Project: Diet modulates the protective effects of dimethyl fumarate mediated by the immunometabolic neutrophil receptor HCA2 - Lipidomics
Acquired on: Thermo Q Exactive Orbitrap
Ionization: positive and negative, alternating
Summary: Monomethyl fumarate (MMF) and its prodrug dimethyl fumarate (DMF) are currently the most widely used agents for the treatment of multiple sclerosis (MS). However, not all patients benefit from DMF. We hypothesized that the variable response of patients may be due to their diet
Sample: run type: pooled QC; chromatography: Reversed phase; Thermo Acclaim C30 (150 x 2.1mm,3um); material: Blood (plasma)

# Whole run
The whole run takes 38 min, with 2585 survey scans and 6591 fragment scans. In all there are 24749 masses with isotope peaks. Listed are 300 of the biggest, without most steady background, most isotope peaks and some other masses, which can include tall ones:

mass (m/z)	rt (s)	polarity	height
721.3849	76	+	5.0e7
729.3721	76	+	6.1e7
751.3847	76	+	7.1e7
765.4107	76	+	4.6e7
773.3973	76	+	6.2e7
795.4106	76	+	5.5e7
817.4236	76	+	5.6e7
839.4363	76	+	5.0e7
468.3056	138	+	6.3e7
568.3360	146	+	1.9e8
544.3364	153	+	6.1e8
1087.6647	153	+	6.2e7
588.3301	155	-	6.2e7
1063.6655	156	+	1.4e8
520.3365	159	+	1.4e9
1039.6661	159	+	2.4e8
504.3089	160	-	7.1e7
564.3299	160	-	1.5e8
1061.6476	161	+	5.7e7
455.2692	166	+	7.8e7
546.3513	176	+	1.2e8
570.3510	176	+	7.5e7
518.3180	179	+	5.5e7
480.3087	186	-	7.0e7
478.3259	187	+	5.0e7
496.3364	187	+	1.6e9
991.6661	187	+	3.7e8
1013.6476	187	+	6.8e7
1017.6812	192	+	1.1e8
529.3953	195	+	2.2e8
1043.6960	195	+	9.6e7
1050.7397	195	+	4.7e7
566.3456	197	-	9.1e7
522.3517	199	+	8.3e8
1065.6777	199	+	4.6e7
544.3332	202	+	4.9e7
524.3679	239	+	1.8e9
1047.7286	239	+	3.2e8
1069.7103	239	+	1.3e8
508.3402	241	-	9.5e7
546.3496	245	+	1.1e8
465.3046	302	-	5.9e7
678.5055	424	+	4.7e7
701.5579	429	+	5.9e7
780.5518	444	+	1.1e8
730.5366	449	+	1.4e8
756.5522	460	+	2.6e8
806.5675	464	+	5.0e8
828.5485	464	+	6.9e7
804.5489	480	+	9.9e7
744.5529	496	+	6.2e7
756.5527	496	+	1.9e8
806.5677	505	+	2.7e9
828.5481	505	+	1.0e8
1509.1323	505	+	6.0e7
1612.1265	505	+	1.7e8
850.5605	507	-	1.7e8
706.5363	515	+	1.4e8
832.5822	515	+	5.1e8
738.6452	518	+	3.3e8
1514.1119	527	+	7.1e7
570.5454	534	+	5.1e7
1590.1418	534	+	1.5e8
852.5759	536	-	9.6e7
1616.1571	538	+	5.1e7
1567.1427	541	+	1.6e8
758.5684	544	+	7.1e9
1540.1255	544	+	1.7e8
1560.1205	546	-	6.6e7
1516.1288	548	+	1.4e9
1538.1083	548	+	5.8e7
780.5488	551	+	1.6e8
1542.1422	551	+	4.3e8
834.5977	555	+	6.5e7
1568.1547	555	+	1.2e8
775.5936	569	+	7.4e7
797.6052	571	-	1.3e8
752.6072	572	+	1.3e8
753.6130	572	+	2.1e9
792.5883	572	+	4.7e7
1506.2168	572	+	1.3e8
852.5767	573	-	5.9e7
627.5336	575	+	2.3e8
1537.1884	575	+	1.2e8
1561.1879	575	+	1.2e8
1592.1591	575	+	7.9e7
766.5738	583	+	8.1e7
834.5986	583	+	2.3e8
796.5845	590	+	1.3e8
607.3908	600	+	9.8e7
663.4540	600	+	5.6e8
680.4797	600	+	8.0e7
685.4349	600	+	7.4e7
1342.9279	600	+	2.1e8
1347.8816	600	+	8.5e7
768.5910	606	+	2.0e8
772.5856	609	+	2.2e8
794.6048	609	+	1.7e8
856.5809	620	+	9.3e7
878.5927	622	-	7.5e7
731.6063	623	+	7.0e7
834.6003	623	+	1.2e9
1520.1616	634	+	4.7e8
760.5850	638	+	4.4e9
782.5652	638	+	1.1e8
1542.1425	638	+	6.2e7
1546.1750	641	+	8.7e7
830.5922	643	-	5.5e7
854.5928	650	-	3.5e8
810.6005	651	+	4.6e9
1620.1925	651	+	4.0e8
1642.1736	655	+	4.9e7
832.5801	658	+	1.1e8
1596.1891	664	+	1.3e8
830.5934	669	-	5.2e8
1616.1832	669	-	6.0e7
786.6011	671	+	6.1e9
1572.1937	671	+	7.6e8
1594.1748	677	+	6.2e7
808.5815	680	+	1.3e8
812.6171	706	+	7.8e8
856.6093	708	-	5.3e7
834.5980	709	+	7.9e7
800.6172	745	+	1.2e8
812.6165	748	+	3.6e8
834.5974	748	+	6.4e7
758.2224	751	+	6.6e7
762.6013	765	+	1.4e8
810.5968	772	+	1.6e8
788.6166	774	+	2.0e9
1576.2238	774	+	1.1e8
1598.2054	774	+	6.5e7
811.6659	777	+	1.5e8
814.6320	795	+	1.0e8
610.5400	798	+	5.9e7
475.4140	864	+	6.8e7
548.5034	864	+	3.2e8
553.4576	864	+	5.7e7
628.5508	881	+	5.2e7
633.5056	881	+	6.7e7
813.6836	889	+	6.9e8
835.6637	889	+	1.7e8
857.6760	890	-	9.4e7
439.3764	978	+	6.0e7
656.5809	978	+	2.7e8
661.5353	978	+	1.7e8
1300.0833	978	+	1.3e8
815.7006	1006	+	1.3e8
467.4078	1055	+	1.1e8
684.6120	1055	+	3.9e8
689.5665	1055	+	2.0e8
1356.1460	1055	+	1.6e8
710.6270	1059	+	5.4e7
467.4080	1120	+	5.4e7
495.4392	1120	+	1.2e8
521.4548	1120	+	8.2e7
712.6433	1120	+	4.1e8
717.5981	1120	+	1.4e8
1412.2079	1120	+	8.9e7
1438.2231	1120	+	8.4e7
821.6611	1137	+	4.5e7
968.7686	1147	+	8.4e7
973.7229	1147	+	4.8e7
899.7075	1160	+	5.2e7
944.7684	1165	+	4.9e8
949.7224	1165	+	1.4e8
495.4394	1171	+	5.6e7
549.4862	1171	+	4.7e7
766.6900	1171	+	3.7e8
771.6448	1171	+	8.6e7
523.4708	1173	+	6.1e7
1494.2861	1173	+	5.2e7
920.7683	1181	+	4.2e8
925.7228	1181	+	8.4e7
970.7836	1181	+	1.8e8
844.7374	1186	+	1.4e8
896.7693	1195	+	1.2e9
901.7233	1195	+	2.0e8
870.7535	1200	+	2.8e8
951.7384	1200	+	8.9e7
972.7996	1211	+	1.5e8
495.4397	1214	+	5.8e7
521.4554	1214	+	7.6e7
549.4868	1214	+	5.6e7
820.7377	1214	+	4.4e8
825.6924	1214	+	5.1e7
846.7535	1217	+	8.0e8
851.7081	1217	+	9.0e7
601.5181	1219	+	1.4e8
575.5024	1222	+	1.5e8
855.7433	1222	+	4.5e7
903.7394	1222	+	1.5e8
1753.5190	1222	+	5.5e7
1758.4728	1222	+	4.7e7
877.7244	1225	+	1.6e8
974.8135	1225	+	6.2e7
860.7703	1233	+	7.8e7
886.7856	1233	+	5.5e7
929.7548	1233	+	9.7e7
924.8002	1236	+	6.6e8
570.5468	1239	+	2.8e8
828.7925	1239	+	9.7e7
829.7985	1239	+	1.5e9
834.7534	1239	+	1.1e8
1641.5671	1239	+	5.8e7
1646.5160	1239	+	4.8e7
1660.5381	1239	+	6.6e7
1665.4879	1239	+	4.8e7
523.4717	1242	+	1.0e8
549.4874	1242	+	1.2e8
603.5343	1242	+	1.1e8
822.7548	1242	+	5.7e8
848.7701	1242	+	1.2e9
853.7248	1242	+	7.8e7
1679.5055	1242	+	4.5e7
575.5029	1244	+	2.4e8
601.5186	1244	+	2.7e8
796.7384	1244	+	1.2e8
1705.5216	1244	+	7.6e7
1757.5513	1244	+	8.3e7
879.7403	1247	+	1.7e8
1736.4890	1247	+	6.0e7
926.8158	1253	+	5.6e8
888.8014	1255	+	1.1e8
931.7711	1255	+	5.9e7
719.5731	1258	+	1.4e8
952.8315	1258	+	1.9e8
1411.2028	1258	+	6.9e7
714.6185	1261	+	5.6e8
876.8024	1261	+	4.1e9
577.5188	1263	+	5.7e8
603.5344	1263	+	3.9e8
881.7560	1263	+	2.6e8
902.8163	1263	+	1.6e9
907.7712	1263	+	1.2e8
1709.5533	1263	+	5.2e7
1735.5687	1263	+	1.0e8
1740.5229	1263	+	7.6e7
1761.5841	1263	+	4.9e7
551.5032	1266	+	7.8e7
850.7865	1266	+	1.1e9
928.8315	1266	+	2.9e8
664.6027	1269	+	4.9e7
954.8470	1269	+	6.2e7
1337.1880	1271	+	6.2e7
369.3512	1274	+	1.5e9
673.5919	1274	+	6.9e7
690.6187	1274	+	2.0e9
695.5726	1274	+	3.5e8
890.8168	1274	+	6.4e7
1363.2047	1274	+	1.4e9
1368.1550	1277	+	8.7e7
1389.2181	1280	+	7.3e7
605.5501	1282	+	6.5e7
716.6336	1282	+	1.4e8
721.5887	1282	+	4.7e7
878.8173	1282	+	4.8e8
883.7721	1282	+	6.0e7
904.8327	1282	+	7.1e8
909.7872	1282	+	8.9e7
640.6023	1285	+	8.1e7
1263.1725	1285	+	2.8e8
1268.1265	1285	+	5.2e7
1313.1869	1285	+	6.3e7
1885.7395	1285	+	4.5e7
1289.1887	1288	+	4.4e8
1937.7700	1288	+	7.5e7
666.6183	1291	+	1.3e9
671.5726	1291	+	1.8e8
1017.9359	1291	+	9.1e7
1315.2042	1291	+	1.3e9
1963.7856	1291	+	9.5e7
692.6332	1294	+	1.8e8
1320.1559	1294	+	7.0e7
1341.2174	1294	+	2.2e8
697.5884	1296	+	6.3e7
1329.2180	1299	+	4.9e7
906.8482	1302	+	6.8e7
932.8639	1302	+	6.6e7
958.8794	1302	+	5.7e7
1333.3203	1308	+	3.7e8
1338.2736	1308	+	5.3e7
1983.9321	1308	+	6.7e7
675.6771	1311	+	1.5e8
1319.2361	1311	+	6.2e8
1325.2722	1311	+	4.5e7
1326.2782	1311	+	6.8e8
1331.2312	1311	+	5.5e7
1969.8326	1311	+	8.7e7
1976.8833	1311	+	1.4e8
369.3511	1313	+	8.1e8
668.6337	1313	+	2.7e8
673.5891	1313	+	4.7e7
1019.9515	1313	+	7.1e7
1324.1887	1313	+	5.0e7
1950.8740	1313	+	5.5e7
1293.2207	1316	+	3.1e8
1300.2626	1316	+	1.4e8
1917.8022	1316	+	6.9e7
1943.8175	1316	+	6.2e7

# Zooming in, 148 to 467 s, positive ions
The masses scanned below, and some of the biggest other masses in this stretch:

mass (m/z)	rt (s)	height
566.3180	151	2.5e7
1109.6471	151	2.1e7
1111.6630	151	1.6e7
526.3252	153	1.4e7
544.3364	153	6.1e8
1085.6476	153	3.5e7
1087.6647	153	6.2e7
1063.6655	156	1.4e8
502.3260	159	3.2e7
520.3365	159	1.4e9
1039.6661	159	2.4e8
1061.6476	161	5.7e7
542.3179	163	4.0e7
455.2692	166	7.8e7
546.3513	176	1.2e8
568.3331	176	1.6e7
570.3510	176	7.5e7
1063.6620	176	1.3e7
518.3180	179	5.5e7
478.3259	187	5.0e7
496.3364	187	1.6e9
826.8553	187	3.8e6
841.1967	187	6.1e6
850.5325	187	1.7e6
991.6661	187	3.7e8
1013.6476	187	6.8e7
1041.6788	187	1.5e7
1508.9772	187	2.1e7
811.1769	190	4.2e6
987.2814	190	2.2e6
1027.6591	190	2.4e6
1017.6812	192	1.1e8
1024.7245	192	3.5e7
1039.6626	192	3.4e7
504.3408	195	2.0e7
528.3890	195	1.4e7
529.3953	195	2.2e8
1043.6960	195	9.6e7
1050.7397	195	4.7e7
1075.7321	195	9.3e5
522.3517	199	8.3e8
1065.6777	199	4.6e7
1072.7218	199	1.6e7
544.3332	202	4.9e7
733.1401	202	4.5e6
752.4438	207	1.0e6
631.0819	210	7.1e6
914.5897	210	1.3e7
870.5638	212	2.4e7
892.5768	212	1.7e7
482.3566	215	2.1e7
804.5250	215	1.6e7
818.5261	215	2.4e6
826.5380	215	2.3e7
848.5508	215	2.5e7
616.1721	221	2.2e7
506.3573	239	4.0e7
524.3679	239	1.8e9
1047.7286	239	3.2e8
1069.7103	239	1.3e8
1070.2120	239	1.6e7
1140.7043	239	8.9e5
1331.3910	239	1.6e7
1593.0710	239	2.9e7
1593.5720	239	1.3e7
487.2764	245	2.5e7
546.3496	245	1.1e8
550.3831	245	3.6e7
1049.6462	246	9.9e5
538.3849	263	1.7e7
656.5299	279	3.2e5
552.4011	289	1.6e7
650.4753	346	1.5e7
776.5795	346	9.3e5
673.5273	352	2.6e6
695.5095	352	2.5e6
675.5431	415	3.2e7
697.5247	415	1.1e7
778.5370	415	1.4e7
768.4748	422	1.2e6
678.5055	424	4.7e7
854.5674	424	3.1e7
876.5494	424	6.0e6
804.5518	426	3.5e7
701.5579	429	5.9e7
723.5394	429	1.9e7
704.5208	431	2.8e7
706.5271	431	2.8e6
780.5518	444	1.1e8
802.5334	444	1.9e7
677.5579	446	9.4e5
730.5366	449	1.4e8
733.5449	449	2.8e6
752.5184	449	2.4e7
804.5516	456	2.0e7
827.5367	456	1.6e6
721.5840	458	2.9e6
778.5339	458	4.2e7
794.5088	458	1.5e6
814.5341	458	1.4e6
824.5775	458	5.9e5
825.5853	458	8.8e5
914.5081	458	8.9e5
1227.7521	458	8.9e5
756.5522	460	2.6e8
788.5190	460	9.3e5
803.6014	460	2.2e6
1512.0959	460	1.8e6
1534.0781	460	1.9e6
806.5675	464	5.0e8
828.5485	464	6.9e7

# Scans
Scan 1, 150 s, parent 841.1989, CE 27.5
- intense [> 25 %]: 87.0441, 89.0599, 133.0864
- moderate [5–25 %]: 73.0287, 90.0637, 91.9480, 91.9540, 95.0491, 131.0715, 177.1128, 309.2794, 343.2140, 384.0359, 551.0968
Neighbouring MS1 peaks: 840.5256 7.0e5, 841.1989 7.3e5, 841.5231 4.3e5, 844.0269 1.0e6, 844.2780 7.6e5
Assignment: Fragments with one fitting formula: 89.0599 C4H9O2+, 87.0441 C4H7O2+, 73.0287 C3H5O2+. Possible markers: 89.0599 (polyethylene glycol unit).

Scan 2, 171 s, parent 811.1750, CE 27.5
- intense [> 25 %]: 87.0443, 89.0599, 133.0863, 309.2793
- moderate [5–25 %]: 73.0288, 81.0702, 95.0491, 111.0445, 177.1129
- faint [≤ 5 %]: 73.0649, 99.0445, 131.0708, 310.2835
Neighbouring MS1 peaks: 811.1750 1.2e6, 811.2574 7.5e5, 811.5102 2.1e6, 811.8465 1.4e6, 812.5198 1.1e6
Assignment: Fragments with one fitting formula: 89.0599 C4H9O2+, 87.0443 C4H7O2+, 81.0702 C6H9+, 73.0288 C3H5O2+. Possible markers: 89.0599 (polyethylene glycol unit). The spectrum may be mixed.

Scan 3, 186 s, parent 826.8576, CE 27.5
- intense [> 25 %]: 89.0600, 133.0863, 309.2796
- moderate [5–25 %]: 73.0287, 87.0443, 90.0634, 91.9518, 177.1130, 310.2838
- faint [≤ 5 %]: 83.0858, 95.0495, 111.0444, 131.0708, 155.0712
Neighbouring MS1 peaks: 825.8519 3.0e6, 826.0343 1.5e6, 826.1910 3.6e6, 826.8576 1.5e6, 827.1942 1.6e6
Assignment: Fragments with one fitting formula: 89.0600 C4H9O2+, 87.0443 C4H7O2+, 73.0287 C3H5O2+. Possible markers: 89.0600 (polyethylene glycol unit). The spectrum may be mixed.

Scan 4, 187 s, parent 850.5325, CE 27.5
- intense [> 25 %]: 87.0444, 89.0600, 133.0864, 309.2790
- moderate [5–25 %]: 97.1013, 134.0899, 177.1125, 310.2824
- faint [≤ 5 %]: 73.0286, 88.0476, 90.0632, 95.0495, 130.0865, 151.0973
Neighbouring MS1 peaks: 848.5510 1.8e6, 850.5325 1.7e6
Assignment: Fragments with one fitting formula: 97.1013 C7H13+, 89.0600 C4H9O2+, 87.0444 C4H7O2+. Possible markers: 89.0600 (polyethylene glycol unit).

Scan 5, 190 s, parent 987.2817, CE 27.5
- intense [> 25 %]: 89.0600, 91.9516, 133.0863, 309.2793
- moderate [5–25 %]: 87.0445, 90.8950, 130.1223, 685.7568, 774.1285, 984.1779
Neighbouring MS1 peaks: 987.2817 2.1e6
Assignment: Fragments with one fitting formula: 89.0600 C4H9O2+, 87.0445 C4H7O2+. Possible markers: 89.0600 (polyethylene glycol unit).

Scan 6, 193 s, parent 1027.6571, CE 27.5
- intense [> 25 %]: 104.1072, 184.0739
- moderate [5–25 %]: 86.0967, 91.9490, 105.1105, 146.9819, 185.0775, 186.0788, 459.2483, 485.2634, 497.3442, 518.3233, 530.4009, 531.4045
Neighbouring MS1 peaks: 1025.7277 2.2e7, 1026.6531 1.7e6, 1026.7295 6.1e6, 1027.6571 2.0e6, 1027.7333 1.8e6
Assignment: Fragments with one fitting formula: 104.1072 C5H14NO+, 86.0967 C5H12N+. Possible markers: 104.1072 (choline).

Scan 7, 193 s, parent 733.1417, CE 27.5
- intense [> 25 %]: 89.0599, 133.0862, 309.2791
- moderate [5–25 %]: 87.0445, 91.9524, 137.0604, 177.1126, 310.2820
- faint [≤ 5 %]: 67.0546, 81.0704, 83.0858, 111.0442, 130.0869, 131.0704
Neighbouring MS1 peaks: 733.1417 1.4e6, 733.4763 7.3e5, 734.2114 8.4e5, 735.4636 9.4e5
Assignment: Fragments with one fitting formula: 89.0599 C4H9O2+, 87.0445 C4H7O2+. Possible markers: 89.0599 (polyethylene glycol unit).

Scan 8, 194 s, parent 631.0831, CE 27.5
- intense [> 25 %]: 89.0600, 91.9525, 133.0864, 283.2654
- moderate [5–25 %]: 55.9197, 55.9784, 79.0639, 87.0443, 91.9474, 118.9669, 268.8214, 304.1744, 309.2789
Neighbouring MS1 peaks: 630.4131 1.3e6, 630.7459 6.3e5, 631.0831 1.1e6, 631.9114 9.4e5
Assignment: Fragments with one fitting formula: 89.0600 C4H9O2+, 87.0443 C4H7O2+. Possible markers: 89.0600 (polyethylene glycol unit).

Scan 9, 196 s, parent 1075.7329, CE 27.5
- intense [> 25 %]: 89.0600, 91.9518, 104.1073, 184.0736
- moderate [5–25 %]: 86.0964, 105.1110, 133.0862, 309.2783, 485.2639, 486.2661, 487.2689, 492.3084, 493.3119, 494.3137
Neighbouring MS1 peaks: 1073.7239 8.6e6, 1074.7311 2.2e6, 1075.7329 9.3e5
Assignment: Fragments with one fitting formula: 104.1073 C5H14NO+, 89.0600 C4H9O2+, 86.0964 C5H12N+. Possible markers: 104.1073 (choline), 89.0600 (polyethylene glycol unit).

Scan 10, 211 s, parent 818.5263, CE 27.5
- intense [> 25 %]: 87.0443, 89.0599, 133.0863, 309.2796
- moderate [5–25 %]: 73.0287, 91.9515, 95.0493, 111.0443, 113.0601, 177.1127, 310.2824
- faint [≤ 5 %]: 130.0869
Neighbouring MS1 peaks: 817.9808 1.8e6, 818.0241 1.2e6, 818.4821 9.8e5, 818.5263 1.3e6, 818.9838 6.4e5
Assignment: Fragments with one fitting formula: 89.0599 C4H9O2+, 87.0443 C4H7O2+, 73.0287 C3H5O2+. Possible markers: 89.0599 (polyethylene glycol unit). The spectrum may be mixed.

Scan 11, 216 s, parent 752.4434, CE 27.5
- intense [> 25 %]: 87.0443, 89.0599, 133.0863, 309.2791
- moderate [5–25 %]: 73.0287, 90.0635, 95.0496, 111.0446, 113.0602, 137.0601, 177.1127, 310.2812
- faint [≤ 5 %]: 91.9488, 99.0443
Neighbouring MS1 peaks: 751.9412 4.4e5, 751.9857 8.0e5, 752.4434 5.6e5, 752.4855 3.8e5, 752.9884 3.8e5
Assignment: Fragments with one fitting formula: 89.0599 C4H9O2+, 87.0443 C4H7O2+, 73.0287 C3H5O2+. Possible markers: 89.0599 (polyethylene glycol unit). Ranked ion formulas (unconfirmed): C36H66NO15+, score 0.16; C40H67NO10P+, score 0.10. The spectrum may be mixed.

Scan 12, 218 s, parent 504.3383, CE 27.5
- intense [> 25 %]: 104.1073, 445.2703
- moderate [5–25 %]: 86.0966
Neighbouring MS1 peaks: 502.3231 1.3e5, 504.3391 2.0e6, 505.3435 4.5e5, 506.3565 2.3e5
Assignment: A weak lead: LPC O-16:0, C24H52NO6P, [M+Na]+. (p = 0.64).
Assigned peaks: 445.2703 C21H43NaO6P+ (C3H9N lost); 104.1073 C5H14NO+; 86.0966 C5H12N+

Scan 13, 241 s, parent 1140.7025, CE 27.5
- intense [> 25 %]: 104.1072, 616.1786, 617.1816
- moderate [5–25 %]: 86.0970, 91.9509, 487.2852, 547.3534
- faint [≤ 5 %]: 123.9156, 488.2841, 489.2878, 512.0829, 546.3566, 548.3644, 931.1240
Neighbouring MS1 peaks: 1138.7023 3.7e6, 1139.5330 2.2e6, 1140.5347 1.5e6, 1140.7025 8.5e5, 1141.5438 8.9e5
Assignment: Fragments with one fitting formula: 104.1072 C5H14NO+, 86.0970 C5H12N+. Possible markers: 104.1072 (choline). The spectrum may be mixed.

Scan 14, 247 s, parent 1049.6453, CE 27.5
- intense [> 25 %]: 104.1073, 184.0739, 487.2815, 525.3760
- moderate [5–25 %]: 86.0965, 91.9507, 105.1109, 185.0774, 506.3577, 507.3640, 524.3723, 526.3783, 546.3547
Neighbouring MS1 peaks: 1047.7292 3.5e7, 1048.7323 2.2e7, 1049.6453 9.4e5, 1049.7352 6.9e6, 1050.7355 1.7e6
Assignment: Ion formula probably C49H99N2O17P2+. (p = 0.54) The spectrum may be mixed.
Assigned peaks: 184.0739 C5H15NO4P+; 104.1073 C5H14NO+; 86.0965 C5H12N+

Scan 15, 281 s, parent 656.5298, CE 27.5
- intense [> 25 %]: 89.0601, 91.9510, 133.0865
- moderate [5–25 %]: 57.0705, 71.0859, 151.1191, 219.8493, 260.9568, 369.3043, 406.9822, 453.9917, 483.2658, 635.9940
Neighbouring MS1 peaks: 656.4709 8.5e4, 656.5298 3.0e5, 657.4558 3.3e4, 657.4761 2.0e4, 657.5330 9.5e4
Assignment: [M+NH4]+ of C34H70O10; a weak lead is CCCCCCCCCCCCCCCCOCCOCCOCCOCCOCCOCCOCCOCCOCCO or something close to it. (p = 0.66). Likely class: Organooxygen compounds. This scan alone may not settle the call.
Assigned peaks: 71.0859 C5H11+; 57.0705 C4H9+

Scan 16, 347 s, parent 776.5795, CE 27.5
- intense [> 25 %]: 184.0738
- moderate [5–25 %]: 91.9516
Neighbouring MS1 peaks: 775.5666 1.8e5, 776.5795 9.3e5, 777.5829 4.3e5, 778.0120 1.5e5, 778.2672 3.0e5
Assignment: A weak lead: PC 34:1;O, C42H82NO9P, [M+H]+. (p = 0.58).
Assigned peaks: 184.0738 C5H15NO4P+

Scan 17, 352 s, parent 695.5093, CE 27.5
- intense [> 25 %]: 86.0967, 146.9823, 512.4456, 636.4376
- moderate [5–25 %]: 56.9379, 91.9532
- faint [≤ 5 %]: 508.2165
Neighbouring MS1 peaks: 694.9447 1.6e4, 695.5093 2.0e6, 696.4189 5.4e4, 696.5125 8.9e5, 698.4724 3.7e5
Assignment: [M+Na]+ of SM 32:2;O2, C37H73N2O6P. (p = 0.98).
Assigned peaks: 636.4376 C34H64NNaO6P+ (C3H9N lost); 146.9823 C2H5NaO4P+; 86.0967 C5H12N+

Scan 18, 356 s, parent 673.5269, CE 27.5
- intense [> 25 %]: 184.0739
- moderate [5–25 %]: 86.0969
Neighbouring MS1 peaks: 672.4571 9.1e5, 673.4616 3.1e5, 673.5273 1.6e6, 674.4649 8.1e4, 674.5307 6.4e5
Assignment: Appears at about the same time as scan 17, and together they fit one molecule, C37H73N2O6P, as [M+Na]+ there and [M+H]+ here. That would make the ion C37H74N2O6P+.
Assigned peaks: 184.0739 C5H15NO4P+; 86.0969 C5H12N+

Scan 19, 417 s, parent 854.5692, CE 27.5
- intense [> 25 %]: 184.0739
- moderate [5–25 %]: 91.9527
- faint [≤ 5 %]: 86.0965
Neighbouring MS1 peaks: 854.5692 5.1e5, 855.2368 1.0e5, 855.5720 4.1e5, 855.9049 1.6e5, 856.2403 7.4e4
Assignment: Level 3: PC 42:10 | C50H80NO8P | [M+H]+.
Assigned peaks: 184.0739 C5H15NO4P+; 86.0965 C5H12N+

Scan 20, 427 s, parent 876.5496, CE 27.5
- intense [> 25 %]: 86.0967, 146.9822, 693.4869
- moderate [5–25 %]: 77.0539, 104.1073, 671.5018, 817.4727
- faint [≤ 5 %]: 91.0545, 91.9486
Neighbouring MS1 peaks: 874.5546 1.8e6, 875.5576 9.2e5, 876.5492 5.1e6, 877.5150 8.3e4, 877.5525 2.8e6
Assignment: Comes out with scan 19, and the two masses fit one molecule, C50H80NO8P, as [M+H]+ there and [M+Na]+ here. That would make the ion C50H80NNaO8P+.
Assigned peaks: 146.9822 C2H5NaO4P+; 104.1073 C5H14NO+; 91.0545 C7H7+; 86.0967 C5H12N+

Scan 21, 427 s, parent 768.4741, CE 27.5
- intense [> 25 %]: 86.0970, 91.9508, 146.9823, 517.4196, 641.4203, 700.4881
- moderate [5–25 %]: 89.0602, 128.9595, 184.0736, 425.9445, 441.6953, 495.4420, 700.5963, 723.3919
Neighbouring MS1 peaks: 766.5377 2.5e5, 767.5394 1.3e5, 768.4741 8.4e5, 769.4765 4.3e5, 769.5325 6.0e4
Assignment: Fragments with one fitting formula: 89.0602 C4H9O2+, 86.0970 C5H12N+.

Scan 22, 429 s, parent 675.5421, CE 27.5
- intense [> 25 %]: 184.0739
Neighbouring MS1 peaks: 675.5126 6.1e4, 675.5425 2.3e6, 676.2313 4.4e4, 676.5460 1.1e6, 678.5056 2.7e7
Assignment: Ion C37H76N2O6P+, likely [M+H]+ of C37H75N2O6P; structure open. (p = 0.96).
Assigned peaks: 184.0739 C5H15NO4P+

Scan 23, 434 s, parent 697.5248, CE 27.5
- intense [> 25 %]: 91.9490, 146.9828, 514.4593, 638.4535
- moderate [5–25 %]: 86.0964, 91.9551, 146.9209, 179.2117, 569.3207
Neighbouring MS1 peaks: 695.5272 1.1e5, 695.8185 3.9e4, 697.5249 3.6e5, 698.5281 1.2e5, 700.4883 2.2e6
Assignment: Elutes with scan 22, and together they fit one molecule, C37H75N2O6P, as [M+H]+ there and [M+Na]+ here. [M+Na]+ of SM 32:1;O2, C37H75N2O6P. (p = 0.98).
Assigned peaks: 638.4535 C34H66NNaO6P+ (C3H9N lost); 146.9828 C2H5NaO4P+; 86.0964 C5H12N+

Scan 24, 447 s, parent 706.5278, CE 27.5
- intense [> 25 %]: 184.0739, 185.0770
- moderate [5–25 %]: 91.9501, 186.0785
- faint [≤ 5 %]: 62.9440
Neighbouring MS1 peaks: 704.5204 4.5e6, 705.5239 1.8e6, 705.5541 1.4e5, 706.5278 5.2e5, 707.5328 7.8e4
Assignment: Probably PC 30:1, C38H74NO8P, as [M+H]+. What was isolated is the M+2 isotope of that ion. (p = 0.83)

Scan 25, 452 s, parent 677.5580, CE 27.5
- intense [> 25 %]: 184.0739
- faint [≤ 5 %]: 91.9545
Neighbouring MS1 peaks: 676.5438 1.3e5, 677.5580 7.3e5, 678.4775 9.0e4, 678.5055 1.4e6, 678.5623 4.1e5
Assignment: Ion C37H78N2O6P+, likely [M+H]+ of C37H77N2O6P; structure open. (p = 0.83). Likely class: Sphingolipids.
Assigned peaks: 184.0739 C5H15NO4P+

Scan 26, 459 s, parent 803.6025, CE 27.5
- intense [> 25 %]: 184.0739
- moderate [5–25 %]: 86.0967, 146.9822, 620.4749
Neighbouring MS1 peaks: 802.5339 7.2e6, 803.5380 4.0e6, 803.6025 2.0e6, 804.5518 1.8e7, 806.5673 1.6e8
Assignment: A weak lead: SM 42:7;O2, C47H83N2O6P, [M+H]+. (p = 0.61) The spectrum may be mixed.
Assigned peaks: 184.0739 C5H15NO4P+; 86.0967 C5H12N+

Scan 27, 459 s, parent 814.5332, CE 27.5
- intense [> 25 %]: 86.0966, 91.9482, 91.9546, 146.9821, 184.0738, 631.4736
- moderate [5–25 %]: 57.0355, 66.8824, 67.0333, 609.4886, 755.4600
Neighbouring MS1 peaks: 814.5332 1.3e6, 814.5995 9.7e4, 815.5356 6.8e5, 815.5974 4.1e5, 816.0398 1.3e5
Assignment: Composition C45H78NNaO8P+; not identified further. (p = 0.97). Likely class: Glycerophospholipids. This scan alone may not settle the call.
Assigned peaks: 755.4600 C42H69NaO8P+ (C3H9N lost); 146.9821 C2H5NaO4P+; 86.0966 C5H12N+

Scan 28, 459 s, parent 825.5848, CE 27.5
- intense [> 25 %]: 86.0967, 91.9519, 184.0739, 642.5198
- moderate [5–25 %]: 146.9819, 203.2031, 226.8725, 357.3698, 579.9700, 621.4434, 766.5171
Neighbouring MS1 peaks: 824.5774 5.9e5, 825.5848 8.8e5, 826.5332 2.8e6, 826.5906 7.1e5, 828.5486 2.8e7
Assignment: Elutes with scan 26, and together they fit one molecule, C47H83N2O6P, as [M+H]+ there and [M+Na]+ here. Going by this scan only: Probably PC 38:5;O, C46H82NO9P, as [M+H]+. What was isolated is the M+1 isotope of that ion. (p = 0.73)

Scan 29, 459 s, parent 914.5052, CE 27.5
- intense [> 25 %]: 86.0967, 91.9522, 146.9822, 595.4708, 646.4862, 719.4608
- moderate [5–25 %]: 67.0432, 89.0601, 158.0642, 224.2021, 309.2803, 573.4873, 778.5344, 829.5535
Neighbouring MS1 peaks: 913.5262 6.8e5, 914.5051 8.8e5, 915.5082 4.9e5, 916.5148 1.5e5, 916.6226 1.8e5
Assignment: Fragments with one fitting formula: 89.0601 C4H9O2+, 86.0967 C5H12N+. Possible markers: 89.0601 (polyethylene glycol unit), 86.0967 (leucine or isoleucine immonium).

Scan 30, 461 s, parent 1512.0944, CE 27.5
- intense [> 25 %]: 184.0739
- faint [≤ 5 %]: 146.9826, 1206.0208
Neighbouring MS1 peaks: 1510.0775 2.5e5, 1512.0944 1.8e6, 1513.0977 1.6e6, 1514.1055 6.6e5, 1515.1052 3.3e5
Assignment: Probably PC 34:3, C42H78NO8P, as [2M+H]+. This ion alone may not settle the call. (p = 0.88).
Assigned peaks: 184.0739 C5H15NO4P+

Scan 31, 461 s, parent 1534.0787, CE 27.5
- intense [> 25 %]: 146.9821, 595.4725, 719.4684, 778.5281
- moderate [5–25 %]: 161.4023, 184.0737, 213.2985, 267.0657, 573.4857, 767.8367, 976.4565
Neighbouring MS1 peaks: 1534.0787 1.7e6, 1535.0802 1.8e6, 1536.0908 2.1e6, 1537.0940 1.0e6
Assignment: Comes out with scan 30, and the two masses fit one molecule, C42H78NO8P, as [2M+H]+ there and [2M+Na]+ here. That would make the ion C84H156N2NaO16P2+.

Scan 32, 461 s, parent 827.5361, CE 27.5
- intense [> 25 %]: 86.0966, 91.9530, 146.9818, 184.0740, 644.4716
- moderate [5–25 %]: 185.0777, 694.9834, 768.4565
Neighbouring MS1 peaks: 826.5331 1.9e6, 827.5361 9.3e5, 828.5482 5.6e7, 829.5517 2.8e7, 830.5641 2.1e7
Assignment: Ion formula probably C46H78NNaO8P+. (p = 0.82) Likely class: Glycerophospholipids. What was isolated is the M+1 isotope of that ion.

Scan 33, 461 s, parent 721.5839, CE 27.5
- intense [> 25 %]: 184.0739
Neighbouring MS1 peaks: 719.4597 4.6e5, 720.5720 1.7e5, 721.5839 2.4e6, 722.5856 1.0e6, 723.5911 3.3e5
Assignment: Probably SM 34:0;O3, C39H81N2O7P, as [M+H]+. This scan alone may not settle the call. (p = 0.78).
Assigned peaks: 184.0739 C5H15NO4P+

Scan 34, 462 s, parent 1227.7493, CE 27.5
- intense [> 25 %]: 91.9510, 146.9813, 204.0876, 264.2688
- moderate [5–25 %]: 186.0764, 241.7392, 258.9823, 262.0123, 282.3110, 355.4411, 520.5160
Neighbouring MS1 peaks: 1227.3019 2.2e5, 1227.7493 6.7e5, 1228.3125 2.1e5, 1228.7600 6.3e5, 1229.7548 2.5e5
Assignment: Ion C60H111N2O23+, likely [M+H]+ of C60H110N2O23; structure open. (p = 0.92). Likely class: Sphingolipids. This scan alone may not settle the call.
Assigned peaks: 264.2688 C18H34N+; 204.0876 C8H14NO5+; 186.0764 C8H12NO4+
Ranked candidates for C60H110N2O23 [M+H]+: 0.20 Gb4Cer d18:1/16:0, CCCCCCCCCCCCCC=CC(O)C(COC1OC(CO)C(OC2OC(CO)C(OC3OC(CO)C(O)C(OC4OC(CO)C(O)C(O)C4NC(C)=O)C3O)C(O)C2O)C(O)C1O)NC(=O)CCCCCCCCCCCCCCC; 0.04 iGb4Cer d18:1/16:0, CCCCCCCCCCCCCC=CC(O)C(COC1OC(CO)C(OC2OC(CO)C(O)C(OC3OC(CO)C(O)C(OC4OC(CO)C(O)C(O)C4NC(C)=O)C3O)C2O)C(O)C1O)NC(=O)CCCCCCCCCCCCCCC; 0.03 CCCCCCCCCCCCCC=CC(O)C(COC1OC(CO)C(OC2OC(CO)C(OC3OC(CO)C(O)C(O)C3NC(C)=O)C(OC3OC(CO)C(O)C(O)C3O)C2O)C(O)C1O)NC(=O)CCCCCCCCCCCCCCC; 0.03 CCCCCCCCCCCCCC=CC(O)C(COC1OC(CO)C(OC2OC(COC3OC(CO)C(O)C(O)C3NC(C)=O)C(O)C(OC3OC(CO)C(O)C(O)C3O)C2O)C(O)C1O)NC(=O)CCCCCCCCCCCCCCC; 0.70 not listed

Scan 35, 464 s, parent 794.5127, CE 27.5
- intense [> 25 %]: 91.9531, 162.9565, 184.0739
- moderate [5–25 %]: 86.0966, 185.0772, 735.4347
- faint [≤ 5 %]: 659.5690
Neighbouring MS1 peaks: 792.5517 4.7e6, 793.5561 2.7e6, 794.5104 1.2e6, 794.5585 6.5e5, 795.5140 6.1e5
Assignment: Comes out with scan 30, and together they fit one molecule, C42H78NO8P, as [2M+H]+ there and [M+K]+ here. A weak lead: PC 34:3, C42H78NO8P, [M+K]+. This ion alone may not settle the call. (p = 0.69).
Assigned peaks: 735.4347 C39H69KO8P+ (C3H9N lost); 162.9565 C2H5KO4P+; 86.0966 C5H12N+

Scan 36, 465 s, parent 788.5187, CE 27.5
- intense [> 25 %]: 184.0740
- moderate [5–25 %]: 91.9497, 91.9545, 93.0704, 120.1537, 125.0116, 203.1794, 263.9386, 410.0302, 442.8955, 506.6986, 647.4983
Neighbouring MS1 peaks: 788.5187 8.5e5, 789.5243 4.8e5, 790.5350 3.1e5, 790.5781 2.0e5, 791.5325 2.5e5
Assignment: Ion formula probably C45H75NO8P+. (p = 0.83). Likely class: Glycerophospholipids. This scan alone may not settle the call.
Assigned peaks: 203.1794 C15H23+; 184.0740 C5H15NO4P+; 93.0704 C7H9+

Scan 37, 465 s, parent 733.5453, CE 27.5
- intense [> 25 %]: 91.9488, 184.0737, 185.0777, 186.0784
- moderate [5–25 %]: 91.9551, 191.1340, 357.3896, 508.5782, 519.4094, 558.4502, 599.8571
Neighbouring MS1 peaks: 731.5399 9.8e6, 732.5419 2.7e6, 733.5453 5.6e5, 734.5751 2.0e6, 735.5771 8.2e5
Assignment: Ion formula probably C39H78N2O8P+. This ion alone may not settle the call. (p = 0.71).
Assigned peaks: 184.0737 C5H15NO4P+

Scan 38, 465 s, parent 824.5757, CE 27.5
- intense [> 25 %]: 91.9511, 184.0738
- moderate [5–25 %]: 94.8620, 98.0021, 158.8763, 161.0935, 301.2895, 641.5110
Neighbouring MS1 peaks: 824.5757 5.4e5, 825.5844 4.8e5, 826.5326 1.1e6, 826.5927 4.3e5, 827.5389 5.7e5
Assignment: Probably PC 38:5;O, C46H82NO9P, as [M+H]+. This scan alone may not settle the call. (p = 0.74).
Assigned peaks: 301.2895 C22H37+; 184.0738 C5H15NO4P+

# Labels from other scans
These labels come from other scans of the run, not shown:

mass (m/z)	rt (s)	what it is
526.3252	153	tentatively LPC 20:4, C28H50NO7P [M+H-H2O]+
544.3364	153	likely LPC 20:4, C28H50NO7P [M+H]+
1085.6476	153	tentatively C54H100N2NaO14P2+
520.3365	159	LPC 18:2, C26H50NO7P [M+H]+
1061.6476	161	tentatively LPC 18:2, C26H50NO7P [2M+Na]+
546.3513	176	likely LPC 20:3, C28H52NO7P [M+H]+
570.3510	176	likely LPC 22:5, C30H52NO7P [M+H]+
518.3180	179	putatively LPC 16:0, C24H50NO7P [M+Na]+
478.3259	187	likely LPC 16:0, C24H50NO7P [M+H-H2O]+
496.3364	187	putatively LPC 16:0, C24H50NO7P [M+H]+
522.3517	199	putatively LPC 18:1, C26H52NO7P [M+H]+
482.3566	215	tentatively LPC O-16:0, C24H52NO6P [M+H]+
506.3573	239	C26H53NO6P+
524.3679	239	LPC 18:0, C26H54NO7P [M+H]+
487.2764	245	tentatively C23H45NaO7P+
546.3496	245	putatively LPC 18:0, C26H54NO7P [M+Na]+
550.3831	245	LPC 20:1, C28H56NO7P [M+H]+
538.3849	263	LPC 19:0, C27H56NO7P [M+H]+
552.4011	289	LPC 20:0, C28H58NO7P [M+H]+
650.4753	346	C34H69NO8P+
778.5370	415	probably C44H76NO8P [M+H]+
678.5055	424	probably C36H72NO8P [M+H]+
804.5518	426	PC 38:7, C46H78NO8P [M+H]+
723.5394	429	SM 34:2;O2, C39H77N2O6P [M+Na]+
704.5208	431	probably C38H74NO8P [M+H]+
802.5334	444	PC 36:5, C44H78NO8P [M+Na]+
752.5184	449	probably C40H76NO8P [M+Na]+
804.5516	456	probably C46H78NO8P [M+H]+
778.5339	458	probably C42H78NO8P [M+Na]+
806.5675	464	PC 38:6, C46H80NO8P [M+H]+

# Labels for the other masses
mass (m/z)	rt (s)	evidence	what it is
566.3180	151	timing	probably [M+Na]+ of the molecule that gives 544.3364 (likely LPC 20:4)
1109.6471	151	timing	probably [2M+Na]+ of the molecule that gives 544.3364 (likely LPC 20:4)
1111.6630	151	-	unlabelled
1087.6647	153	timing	probably [2M+H]+ of the molecule that gives 544.3364 (likely LPC 20:4)
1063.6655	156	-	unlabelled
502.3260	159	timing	probably [M+H-H2O]+ of the molecule that gives 1061.6476 (tentatively LPC 18:2)
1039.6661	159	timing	probably [2M+H]+ of the molecule that gives 520.3365 (LPC 18:2)
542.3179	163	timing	probably [M+Na]+ of the molecule that gives 1061.6476 (tentatively LPC 18:2)
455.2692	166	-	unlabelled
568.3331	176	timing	probably [M+Na]+ of the molecule that gives 546.3513 (likely LPC 20:3)
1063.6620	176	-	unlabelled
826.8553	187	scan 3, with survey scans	probably an isotope peak of 825.8519
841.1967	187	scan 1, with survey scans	probably an isotope peak of 840.5280
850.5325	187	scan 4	unlabelled
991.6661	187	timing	probably [2M+H]+ of the molecule that gives 496.3364 (putatively LPC 16:0)
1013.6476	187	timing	probably [2M+Na]+ of the molecule that gives 496.3364 (putatively LPC 16:0)
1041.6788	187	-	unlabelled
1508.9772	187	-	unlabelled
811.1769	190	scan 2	unlabelled
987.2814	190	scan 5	unlabelled
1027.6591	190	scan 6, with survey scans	probably an isotope peak of 1026.6530
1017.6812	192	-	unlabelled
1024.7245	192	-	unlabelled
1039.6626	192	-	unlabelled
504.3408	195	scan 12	tentatively LPC O-16:0, C24H52NO6P [M+Na]+
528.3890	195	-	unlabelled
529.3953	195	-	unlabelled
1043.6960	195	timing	probably [2M+H]+ of the molecule that gives 522.3517 (putatively LPC 18:1)
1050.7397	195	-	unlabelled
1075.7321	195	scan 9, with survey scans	probably an isotope peak of 1072.7218
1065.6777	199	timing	probably [2M+Na]+ of the molecule that gives 522.3517 (putatively LPC 18:1)
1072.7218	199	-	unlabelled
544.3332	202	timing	probably [M+Na]+ of the molecule that gives 522.3517 (putatively LPC 18:1)
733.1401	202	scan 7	unlabelled
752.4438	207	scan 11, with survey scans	probably an isotope peak of 751.9434
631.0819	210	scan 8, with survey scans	probably an isotope peak of 630.4131
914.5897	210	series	probably a PEG-type polymer or detergent, one of a series 44.026 Da apart in neutral mass
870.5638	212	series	probably a PEG-type polymer or detergent, one of a series 44.026 Da apart in neutral mass
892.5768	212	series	probably a PEG-type polymer or detergent, one of a series 44.026 Da apart in neutral mass
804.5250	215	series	probably a PEG-type polymer or detergent, one of a series 44.026 Da apart in neutral mass
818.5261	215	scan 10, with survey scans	probably an isotope peak of 818.0248
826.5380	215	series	probably a PEG-type polymer or detergent, one of a series 44.026 Da apart in neutral mass
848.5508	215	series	probably a PEG-type polymer or detergent, one of a series 44.026 Da apart in neutral mass
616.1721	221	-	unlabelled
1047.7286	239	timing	probably [2M+H]+ of the molecule that gives 524.3679 (LPC 18:0)
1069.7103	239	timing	probably [2M+Na]+ of the molecule that gives 524.3679 (LPC 18:0)
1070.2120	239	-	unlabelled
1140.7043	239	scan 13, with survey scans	probably an isotope peak of 1137.6976
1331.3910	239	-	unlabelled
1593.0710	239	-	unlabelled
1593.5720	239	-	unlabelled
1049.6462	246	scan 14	tentatively C49H99N2O17P2+ (the spectrum may be mixed)
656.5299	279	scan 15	tentatively CCCCCCCCCCCCCCCCOCCOCCOCCOCCOCCOCCOCCOCCOCCO or an isomer, C34H70O10 [M+NH4]+, usually a lab contaminant
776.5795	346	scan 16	tentatively PC 34:1;O, C42H82NO9P [M+H]+
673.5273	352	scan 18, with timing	probably [M+H]+ of the molecule that gives 695.5095 (SM 32:2;O2)
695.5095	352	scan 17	SM 32:2;O2, C37H73N2O6P [M+Na]+
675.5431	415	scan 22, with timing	probably [M+H]+ of the molecule that gives 697.5247 (SM 32:1;O2)
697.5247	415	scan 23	SM 32:1;O2, C37H75N2O6P [M+Na]+
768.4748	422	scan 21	unlabelled
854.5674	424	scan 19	PC 42:10, C50H80NO8P [M+H]+
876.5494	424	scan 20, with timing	probably [M+Na]+ of the molecule that gives 854.5674 (PC 42:10)
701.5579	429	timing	probably [M+H]+ of the molecule that gives 723.5394 (SM 34:2;O2)
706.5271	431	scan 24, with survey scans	probably an isotope peak of 704.5208
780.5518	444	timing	probably [M+H]+ of the molecule that gives 802.5334 (PC 36:5)
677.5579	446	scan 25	probably C37H77N2O6P [M+H]+
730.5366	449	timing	probably [M+H]+ of the molecule that gives 752.5184 (C40H76NO8P)
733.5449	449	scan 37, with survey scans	probably an isotope peak of 730.5366, and not the ion that its scan alone suggests
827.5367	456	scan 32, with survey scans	probably an isotope peak of 826.5336
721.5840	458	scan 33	likely SM 34:0;O3, C39H81N2O7P [M+H]+
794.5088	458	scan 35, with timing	probably [M+K]+ of the molecule that gives 1512.0959 (likely PC 34:3)
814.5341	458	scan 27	probably C45H78NNaO8P+
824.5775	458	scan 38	likely PC 38:5;O, C46H82NO9P [M+H]+
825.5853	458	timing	probably [M+Na]+ of the molecule that gives 803.6014 (tentatively SM 42:7;O2)
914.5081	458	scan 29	unlabelled
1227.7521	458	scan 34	probably C60H110N2O23 [M+H]+
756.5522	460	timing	probably [M+H]+ of the molecule that gives 1512.0959 (likely PC 34:3)
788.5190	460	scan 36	tentatively C45H75NO8P+
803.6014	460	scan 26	tentatively SM 42:7;O2, C47H83N2O6P [M+H]+ (the spectrum may be mixed)
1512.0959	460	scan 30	likely PC 34:3, C42H78NO8P [2M+H]+
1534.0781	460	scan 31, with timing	probably [2M+Na]+ of the molecule that gives 1512.0959 (likely PC 34:3)
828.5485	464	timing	probably [M+Na]+ of the molecule that gives 806.5675 (PC 38:6)

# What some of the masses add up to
- At 153 s, 4 masses probably come from one molecule, likely LPC 20:4 (C28H50NO7P): 544.3364 [M+H]+, 566.3180 [M+Na]+, 1087.6647 [2M+H]+ and 1109.6471 [2M+Na]+.
- At 159 s, 2 masses probably come from one molecule, LPC 18:2 (C26H50NO7P): 520.3365 [M+H]+ and 1039.6661 [2M+H]+.
- At 161 s, 3 masses probably come from one molecule, tentatively LPC 18:2 (C26H50NO7P): 1061.6476 [2M+Na]+, 542.3179 [M+Na]+ and 502.3260 [M+H-H2O]+.
- At 176 s, 2 masses probably come from one molecule, likely LPC 20:3 (C28H52NO7P): 546.3513 [M+H]+ and 568.3331 [M+Na]+.
- At 187 s, 3 masses probably come from one molecule, putatively LPC 16:0 (C24H50NO7P): 496.3364 [M+H]+, 991.6661 [2M+H]+ and 1013.6476 [2M+Na]+.
- At 199 s, 4 masses probably come from one molecule, putatively LPC 18:1 (C26H52NO7P): 522.3517 [M+H]+, 544.3332 [M+Na]+, 1043.6960 [2M+H]+ and 1065.6777 [2M+Na]+.
- At 239 s, 3 masses probably come from one molecule, LPC 18:0 (C26H54NO7P): 524.3679 [M+H]+, 1047.7286 [2M+H]+ and 1069.7103 [2M+Na]+.
- At 352 s, 2 masses probably come from one molecule, SM 32:2;O2 (C37H73N2O6P): 695.5095 [M+Na]+ and 673.5273 [M+H]+.
- At 415 s, 2 masses probably come from one molecule, SM 32:1;O2 (C37H75N2O6P): 697.5247 [M+Na]+ and 675.5431 [M+H]+.
- At 424 s, 2 masses probably come from one molecule, PC 42:10 (C50H80NO8P): 854.5674 [M+H]+ and 876.5494 [M+Na]+.
- At 429 s, 2 masses probably come from one molecule, SM 34:2;O2 (C39H77N2O6P): 723.5394 [M+Na]+ and 701.5579 [M+H]+.
- At 444 s, 2 masses probably come from one molecule, PC 36:5 (C44H78NO8P): 802.5334 [M+Na]+ and 780.5518 [M+H]+.
- At 449 s, 2 masses probably come from one molecule, C40H76NO8P: 752.5184 [M+Na]+ and 730.5366 [M+H]+.
- At 460 s, 4 masses probably come from one molecule, likely PC 34:3 (C42H78NO8P): 1512.0959 [2M+H]+, 756.5522 [M+H]+, 794.5088 [M+K]+ and 1534.0781 [2M+Na]+.
- At 460 s, 2 masses probably come from one molecule, tentatively SM 42:7;O2 (C47H83N2O6P): 803.6014 [M+H]+ and 825.5853 [M+Na]+.
- At 464 s, 2 masses probably come from one molecule, PC 38:6 (C46H80NO8P): 806.5675 [M+H]+ and 828.5485 [M+Na]+.